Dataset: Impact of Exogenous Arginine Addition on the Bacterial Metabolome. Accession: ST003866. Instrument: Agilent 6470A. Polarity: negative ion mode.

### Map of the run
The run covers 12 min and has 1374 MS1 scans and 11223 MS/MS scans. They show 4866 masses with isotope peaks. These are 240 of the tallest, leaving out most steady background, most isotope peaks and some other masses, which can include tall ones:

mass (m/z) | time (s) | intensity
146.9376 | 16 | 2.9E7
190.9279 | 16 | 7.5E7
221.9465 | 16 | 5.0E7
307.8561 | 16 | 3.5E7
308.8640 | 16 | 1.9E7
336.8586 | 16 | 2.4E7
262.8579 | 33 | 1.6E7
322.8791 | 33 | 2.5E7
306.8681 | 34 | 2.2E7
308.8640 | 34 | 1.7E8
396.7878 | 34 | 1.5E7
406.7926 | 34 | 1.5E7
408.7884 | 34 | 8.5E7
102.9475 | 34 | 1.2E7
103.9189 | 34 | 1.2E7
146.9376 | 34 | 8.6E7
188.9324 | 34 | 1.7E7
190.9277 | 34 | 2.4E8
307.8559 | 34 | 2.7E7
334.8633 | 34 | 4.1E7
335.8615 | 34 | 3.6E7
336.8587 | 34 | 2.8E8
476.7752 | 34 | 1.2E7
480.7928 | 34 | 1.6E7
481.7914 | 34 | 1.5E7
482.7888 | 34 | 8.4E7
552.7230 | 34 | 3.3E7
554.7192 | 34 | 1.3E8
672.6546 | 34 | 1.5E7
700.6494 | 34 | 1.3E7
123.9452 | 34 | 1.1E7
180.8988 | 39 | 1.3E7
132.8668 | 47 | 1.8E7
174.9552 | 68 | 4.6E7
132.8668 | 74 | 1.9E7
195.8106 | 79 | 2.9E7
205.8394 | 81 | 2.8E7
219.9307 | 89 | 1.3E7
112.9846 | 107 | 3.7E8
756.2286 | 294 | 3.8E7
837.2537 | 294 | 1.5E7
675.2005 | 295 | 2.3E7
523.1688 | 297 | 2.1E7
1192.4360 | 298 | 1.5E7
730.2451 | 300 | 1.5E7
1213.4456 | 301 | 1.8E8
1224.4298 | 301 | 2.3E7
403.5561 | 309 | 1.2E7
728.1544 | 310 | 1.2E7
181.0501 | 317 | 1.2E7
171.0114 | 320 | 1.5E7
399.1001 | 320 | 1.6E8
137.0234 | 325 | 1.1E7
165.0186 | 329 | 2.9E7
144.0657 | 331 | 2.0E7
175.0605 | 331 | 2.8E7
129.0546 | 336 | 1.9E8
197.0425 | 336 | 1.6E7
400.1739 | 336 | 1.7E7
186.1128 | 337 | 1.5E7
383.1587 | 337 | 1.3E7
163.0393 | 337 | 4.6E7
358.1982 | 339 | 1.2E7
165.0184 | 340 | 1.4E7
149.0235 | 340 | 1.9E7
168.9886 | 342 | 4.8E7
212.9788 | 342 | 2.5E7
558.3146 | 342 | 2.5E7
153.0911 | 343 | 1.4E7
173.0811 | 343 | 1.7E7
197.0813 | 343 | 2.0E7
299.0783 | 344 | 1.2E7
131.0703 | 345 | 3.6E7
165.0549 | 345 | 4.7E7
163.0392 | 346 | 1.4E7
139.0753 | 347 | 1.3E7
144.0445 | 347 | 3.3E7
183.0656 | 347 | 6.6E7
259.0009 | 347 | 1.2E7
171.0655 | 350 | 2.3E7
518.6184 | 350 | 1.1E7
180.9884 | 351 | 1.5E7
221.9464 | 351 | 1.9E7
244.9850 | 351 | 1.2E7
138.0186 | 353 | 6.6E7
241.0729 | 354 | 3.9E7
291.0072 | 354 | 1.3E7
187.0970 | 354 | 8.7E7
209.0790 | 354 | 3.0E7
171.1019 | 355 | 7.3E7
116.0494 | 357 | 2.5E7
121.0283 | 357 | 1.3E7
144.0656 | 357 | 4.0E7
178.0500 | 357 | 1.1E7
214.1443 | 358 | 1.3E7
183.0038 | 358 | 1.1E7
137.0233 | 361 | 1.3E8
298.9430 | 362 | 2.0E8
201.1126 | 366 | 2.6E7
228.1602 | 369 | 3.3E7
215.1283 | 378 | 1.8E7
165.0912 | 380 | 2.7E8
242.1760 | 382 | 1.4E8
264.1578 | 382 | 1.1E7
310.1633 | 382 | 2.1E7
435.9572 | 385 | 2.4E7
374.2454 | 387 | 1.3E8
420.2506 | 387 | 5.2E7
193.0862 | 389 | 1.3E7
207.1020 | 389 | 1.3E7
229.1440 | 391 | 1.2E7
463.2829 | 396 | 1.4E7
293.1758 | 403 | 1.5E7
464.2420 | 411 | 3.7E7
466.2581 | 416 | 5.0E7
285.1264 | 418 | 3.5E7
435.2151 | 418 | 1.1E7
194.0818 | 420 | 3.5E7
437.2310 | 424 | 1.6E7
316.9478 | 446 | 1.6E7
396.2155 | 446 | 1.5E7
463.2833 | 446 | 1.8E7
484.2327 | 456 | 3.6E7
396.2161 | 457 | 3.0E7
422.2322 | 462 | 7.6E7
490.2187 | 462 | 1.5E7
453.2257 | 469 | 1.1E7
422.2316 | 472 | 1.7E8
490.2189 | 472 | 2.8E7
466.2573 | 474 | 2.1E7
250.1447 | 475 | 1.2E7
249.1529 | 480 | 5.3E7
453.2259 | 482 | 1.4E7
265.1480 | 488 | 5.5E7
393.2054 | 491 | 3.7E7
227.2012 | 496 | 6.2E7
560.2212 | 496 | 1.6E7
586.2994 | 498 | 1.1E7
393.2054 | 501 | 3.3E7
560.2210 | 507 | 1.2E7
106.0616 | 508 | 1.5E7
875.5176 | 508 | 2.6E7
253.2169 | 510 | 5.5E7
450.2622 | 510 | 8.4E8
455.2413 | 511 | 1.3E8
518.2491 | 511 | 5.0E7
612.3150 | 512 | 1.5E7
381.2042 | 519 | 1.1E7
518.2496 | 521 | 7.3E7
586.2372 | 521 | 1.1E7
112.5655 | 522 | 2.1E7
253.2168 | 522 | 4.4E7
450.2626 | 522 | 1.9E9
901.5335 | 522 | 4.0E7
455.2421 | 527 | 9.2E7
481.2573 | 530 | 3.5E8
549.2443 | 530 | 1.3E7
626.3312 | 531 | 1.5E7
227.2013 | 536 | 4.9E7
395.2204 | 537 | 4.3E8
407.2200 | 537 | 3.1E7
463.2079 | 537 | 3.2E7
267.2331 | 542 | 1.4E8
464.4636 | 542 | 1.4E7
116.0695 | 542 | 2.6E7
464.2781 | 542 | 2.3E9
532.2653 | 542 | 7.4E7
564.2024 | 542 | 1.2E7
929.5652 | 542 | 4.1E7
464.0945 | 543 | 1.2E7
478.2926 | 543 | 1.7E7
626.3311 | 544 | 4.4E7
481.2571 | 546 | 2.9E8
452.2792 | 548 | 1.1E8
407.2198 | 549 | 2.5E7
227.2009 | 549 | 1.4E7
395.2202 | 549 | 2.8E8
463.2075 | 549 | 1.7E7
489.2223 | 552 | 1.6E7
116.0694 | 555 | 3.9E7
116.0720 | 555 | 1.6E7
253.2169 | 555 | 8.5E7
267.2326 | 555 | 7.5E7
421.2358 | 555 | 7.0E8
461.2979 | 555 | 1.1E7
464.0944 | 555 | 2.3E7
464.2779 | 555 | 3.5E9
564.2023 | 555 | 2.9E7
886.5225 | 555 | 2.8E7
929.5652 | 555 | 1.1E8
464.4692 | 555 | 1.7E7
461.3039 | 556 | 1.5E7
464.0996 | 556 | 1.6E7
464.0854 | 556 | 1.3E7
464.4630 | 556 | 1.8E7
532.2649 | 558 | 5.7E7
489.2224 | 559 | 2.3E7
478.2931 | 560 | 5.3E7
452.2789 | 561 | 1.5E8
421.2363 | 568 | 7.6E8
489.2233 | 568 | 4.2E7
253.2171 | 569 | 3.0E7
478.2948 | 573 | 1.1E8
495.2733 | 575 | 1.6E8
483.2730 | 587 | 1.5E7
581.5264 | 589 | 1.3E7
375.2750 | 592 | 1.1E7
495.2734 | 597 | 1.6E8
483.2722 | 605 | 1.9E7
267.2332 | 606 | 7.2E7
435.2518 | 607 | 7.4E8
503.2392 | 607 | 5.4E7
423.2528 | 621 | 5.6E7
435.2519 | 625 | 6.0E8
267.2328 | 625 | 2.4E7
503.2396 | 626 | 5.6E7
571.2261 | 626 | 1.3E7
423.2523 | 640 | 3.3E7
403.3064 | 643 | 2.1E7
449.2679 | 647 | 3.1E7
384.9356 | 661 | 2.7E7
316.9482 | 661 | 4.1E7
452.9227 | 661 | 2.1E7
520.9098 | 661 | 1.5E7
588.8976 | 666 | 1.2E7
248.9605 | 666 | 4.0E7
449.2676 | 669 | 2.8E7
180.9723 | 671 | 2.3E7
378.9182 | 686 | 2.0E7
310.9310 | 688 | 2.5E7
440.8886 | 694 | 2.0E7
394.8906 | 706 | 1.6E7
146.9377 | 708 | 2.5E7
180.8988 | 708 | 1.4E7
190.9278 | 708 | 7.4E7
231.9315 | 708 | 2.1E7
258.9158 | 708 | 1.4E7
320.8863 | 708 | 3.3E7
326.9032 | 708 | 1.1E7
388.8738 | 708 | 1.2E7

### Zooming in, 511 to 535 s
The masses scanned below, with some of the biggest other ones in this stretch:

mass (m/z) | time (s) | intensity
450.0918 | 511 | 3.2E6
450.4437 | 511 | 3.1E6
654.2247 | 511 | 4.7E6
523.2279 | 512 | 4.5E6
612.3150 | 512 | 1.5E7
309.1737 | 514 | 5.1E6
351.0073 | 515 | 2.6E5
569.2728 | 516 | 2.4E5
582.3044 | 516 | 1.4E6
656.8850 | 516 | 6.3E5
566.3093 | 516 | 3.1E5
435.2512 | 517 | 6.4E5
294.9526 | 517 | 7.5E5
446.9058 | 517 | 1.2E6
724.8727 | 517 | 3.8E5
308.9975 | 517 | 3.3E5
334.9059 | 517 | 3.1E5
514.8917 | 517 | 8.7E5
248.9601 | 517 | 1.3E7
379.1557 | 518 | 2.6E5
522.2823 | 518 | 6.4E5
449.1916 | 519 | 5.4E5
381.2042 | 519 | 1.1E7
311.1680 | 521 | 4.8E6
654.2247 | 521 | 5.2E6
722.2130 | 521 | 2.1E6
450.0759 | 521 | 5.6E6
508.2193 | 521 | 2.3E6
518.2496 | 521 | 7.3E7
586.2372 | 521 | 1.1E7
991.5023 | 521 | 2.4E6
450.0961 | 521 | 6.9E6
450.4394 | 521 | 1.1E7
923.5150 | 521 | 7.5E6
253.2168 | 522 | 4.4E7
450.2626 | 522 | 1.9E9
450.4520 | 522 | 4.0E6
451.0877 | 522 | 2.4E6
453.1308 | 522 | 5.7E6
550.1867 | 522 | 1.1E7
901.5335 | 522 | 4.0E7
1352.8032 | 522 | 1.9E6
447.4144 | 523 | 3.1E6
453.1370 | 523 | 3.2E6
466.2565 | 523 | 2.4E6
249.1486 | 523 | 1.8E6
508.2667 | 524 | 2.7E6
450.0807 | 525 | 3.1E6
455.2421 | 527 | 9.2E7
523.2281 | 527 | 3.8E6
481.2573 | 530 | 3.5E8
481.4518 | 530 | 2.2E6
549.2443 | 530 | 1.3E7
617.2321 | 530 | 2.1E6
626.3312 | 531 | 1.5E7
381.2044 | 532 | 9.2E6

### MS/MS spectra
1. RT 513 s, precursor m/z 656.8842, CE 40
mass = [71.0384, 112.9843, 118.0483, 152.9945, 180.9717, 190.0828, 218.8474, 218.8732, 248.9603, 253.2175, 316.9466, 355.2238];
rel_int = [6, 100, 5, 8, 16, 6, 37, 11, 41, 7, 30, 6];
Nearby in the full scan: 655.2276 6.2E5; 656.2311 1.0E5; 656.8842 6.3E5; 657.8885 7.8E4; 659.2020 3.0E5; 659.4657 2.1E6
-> Reads as inorganic or metal-containing ion. Estimated probability 0.80.

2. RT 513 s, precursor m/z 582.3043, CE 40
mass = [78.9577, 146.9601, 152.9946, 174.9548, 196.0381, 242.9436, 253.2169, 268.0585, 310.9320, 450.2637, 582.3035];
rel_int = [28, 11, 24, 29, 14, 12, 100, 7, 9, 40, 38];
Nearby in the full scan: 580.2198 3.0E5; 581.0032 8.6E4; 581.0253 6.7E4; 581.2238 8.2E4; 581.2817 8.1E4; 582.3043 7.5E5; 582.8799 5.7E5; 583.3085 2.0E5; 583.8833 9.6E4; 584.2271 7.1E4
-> Tentative composition C26H49NO11P-. Estimated probability 0.84. Class: Glycerophospholipids.
Peak assignments:
m/z 582.3035 precursor
m/z 253.2169 C16H29O2-
m/z 152.9946 C3H6O5P-
m/z 78.9577 O3P-

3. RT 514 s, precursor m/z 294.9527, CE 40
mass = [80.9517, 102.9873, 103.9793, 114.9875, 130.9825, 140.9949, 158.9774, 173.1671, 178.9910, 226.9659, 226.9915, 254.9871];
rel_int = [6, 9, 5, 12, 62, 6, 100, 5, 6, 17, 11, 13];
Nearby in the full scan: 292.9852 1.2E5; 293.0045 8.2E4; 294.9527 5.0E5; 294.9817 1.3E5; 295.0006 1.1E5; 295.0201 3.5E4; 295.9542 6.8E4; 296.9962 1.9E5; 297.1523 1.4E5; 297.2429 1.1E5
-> Reads as inorganic or metal-containing ion. Estimated probability 0.80.

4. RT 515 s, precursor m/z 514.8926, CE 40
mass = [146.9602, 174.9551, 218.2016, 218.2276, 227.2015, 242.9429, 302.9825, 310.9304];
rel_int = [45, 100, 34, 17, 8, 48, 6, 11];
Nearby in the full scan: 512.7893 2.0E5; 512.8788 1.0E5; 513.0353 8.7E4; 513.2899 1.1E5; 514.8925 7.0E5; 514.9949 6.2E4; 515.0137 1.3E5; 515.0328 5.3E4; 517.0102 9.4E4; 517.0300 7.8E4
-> Reads as inorganic or metal-containing ion. Estimated probability 0.80.

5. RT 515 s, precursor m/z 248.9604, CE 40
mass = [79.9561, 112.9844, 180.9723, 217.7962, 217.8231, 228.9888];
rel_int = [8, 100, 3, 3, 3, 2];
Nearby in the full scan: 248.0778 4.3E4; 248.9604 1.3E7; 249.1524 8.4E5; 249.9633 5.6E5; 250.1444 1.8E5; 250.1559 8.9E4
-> Ion formula C10H2O6P-; adduct and structure open. Possibly formed in the source. Some main peaks are unassigned, so the spectrum may be mixed.

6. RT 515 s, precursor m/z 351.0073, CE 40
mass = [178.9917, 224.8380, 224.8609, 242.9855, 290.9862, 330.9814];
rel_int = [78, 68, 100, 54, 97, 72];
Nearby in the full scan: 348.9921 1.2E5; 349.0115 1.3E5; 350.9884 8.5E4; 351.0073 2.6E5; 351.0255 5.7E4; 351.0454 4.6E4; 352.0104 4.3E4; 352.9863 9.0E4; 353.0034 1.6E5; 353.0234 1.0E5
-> Reads as inorganic or metal-containing ion. Estimated probability 0.80.

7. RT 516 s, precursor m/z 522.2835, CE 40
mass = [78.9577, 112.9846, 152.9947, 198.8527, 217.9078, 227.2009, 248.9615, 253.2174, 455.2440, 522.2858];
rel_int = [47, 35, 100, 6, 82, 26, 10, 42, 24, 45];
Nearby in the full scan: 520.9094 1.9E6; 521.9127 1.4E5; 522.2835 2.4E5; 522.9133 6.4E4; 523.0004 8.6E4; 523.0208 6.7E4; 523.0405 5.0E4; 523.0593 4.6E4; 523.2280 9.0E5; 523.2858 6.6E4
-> Probably LPS 18:1, C24H46NO9P, as [M-H]-. Estimated probability 0.89. The spectrum may be mixed.
Peak assignments:
m/z 522.2858 precursor
m/z 253.2174 C16H29O2-
m/z 227.2009 C14H27O2-
m/z 152.9947 C3H6O5P-
m/z 78.9577 O3P-

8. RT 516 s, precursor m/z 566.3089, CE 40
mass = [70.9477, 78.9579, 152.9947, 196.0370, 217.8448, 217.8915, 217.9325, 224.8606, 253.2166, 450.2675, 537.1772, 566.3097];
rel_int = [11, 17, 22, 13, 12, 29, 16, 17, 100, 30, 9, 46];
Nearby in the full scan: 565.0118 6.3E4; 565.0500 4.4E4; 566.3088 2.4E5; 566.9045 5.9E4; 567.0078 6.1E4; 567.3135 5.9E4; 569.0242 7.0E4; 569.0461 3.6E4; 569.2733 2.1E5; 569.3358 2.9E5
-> Ion formula C26H49NO10P-; adduct and structure open. This ion alone may not settle the call. Estimated probability 0.92.
Peak assignments:
m/z 566.3097 precursor
m/z 253.2166 C16H29O2-
m/z 217.9325 CHNO10P-
m/z 152.9947 C3H6O5P-
m/z 78.9579 O3P-

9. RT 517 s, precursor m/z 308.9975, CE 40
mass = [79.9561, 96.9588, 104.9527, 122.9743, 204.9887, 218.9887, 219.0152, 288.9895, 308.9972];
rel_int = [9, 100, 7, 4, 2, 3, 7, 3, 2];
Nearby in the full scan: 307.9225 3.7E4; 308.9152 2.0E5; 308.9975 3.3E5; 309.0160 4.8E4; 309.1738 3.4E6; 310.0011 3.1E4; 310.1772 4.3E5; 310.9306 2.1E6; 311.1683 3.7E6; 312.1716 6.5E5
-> Reads as inorganic or metal-containing ion. Estimated probability 0.80. The spectrum may be mixed.

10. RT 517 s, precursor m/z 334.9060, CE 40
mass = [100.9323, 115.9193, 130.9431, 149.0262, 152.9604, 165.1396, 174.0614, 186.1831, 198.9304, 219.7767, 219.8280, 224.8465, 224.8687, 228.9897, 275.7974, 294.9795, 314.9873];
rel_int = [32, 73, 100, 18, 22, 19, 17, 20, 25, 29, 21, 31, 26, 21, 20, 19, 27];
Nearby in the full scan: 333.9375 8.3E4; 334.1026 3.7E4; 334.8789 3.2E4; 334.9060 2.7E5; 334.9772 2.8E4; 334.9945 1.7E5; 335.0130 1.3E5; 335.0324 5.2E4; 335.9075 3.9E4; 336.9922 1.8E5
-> Reads as inorganic or metal-containing ion. Estimated probability 0.65. The spectrum may be mixed.

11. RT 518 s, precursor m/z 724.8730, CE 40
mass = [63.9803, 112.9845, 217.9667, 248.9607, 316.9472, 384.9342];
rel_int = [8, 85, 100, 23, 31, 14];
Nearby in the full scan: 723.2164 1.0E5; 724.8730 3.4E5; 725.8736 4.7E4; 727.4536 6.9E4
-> Likely salt cluster ion: C11H7O18F6Na8-. This scan alone may not settle the call. Estimated probability 0.85.

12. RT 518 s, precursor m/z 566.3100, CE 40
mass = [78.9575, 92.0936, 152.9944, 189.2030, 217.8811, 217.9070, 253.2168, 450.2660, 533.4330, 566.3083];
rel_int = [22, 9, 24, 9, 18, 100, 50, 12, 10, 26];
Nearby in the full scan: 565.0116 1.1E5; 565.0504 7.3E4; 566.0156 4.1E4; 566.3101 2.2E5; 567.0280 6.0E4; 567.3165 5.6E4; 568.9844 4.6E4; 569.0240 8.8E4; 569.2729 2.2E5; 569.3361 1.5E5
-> Tentative composition C26H49NO10P-. This ion alone may not settle the call.

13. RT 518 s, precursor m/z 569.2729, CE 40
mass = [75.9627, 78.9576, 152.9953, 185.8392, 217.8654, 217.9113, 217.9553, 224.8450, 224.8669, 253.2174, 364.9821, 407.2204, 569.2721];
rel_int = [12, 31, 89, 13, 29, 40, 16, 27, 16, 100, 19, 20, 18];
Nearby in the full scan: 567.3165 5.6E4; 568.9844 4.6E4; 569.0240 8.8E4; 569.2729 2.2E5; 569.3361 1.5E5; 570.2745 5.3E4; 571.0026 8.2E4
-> Probably LPI 16:1, C25H47O12P, as [M-H]-. Estimated probability 0.74. The spectrum may be mixed.
Peak assignments:
m/z 569.2721 precursor
m/z 407.2204 C19H36O7P-
m/z 253.2174 C16H29O2-
m/z 152.9953 C3H6O5P-
m/z 78.9576 O3P-

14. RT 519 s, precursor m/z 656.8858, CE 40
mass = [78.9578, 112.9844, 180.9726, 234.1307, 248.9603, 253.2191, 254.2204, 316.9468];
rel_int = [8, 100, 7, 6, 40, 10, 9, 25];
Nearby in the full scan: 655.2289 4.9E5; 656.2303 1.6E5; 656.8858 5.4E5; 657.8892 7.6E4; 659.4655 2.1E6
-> Reads as inorganic or metal-containing ion. Estimated probability 0.80.

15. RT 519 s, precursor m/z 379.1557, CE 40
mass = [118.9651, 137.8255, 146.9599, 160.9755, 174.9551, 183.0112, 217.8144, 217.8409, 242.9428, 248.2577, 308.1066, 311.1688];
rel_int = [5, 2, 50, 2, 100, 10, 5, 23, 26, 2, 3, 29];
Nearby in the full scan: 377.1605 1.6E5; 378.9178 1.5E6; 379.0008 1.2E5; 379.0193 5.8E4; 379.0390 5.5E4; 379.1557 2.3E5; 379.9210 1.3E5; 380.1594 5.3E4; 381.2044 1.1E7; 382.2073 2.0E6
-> Tentative composition C18H28NaO5S-. This ion alone may not settle the call. Some main peaks are unassigned, so the spectrum may be mixed. The spectrum may be mixed.

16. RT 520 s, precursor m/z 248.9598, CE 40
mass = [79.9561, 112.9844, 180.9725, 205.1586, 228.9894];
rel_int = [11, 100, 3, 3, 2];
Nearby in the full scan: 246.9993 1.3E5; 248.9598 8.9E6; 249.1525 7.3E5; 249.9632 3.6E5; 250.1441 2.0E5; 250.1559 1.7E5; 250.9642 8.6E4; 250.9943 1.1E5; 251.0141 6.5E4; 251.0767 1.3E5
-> Tentative composition C10H2O6P-. Possibly formed in the source. Some main peaks are unassigned, so the spectrum may be mixed.

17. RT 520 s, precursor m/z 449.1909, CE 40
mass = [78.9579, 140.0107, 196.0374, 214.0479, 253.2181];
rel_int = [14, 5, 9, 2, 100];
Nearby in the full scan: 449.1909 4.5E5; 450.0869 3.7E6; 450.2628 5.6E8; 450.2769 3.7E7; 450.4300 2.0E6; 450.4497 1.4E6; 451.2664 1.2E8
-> Not annotated. The spectrum may be mixed.

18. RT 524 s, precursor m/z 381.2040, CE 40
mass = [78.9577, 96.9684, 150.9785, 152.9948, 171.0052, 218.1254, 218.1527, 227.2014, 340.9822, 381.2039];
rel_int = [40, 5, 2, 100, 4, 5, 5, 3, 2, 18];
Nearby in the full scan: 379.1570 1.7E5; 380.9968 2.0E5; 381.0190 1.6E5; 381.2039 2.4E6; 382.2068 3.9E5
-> [M-H]- of LPA 14:0, C17H35O7P. Estimated probability 0.92.
Peak assignments:
m/z 381.2039 precursor
m/z 152.9948 C3H6O5P-
m/z 96.9684 H2O4P-
m/z 78.9577 O3P-

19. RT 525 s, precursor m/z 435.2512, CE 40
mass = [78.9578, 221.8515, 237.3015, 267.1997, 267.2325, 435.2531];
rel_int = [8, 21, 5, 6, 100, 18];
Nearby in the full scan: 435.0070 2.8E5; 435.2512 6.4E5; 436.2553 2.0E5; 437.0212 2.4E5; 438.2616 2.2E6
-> Probably LPA 18:1, C21H41O7P, as [M-H]-. This scan alone may not settle the call. Estimated probability 0.88.
Peak assignments:
m/z 435.2531 precursor
m/z 267.2325 C17H31O2-
m/z 78.9578 O3P-

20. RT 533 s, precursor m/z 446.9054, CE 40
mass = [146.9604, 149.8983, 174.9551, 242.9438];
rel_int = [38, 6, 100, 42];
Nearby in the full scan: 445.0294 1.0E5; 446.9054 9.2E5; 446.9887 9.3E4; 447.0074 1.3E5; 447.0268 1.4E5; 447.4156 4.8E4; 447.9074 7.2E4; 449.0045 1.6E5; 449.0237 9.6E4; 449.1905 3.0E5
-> Reads as inorganic or metal-containing ion. Estimated probability 0.80.

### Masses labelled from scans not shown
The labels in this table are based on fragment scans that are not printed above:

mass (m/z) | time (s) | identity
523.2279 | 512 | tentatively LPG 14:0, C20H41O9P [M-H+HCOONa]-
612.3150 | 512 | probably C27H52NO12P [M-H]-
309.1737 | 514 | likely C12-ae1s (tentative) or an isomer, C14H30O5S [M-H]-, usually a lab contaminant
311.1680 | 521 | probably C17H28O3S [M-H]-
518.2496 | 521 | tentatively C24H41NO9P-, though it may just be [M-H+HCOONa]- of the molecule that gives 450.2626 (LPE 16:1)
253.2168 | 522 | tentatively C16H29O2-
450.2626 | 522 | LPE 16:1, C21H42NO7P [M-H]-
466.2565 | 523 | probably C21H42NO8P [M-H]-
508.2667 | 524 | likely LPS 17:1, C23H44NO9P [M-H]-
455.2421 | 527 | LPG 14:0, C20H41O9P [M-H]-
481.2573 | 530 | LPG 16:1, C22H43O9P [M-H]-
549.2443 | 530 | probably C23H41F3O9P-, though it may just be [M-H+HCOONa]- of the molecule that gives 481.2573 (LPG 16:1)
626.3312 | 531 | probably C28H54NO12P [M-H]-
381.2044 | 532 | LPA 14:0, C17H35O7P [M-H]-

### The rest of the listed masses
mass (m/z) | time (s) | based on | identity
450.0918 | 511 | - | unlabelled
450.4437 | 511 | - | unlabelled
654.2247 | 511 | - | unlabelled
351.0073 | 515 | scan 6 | probably an inorganic or metal-containing ion
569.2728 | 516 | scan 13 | likely LPI 16:1, C25H47O12P [M-H]- (the spectrum may be mixed)
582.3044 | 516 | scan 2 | tentatively C26H49NO11P-
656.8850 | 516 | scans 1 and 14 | probably an inorganic or metal-containing ion
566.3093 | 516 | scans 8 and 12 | probably C26H49NO10P-
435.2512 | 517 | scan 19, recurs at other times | likely LPA 18:1, C21H41O7P [M-H]- (perhaps background, or a peak's tail)
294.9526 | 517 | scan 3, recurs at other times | probably an inorganic or metal-containing ion (perhaps background, or a peak's tail)
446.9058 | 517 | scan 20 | probably an inorganic or metal-containing ion
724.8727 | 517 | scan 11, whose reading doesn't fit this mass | unlabelled
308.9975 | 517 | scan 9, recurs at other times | probably an inorganic or metal-containing ion (perhaps background, or a peak's tail)
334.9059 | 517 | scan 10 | probably an inorganic or metal-containing ion
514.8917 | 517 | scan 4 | probably an inorganic or metal-containing ion
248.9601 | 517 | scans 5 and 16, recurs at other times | probably C10H2O6P- (the spectrum may be mixed) (perhaps background, or a peak's tail)
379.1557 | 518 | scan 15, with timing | probably [M-H+HCOONa]- of the molecule that gives 311.1680 (C17H28O3S)
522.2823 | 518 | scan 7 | likely LPS 18:1, C24H46NO9P [M-H]- (the spectrum may be mixed)
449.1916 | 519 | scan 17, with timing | probably [M-H+HCOONa]- of the molecule that gives 381.2042 (LPA 14:0)
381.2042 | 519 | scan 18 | LPA 14:0, C17H35O7P [M-H]-
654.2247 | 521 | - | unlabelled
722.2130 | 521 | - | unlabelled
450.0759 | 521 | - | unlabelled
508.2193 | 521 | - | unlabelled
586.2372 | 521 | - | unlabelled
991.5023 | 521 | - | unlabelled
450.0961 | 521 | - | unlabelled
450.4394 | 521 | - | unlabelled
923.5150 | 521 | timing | probably [2M+Na-2H]- of the molecule that gives 450.2626 (LPE 16:1)
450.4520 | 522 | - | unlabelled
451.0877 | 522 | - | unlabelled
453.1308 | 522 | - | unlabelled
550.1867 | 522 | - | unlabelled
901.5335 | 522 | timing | probably [2M-H]- of the molecule that gives 450.2626 (LPE 16:1)
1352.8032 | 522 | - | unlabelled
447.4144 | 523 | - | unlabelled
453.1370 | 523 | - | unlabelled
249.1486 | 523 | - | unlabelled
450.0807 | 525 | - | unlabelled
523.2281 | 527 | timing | probably [M-H+HCOONa]- of the molecule that gives 455.2421 (LPG 14:0)
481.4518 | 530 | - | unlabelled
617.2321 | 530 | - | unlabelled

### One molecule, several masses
- At 519 s, 2 masses probably come from one molecule, LPA 14:0 (C17H35O7P): 381.2042 [M-H]- and 449.1916 [M-H+HCOONa]-.
- At 521 s, 2 masses probably come from one molecule, C17H28O3S: 311.1680 [M-H]- and 379.1557 [M-H+HCOONa]-.
- At 522 s, 3 masses probably come from one molecule, LPE 16:1 (C21H42NO7P): 450.2626 [M-H]-, 901.5335 [2M-H]- and 923.5150 [2M+Na-2H]-.
- At 527 s, 2 masses probably come from one molecule, LPG 14:0 (C20H41O9P): 455.2421 [M-H]- and 523.2281 [M-H+HCOONa]-.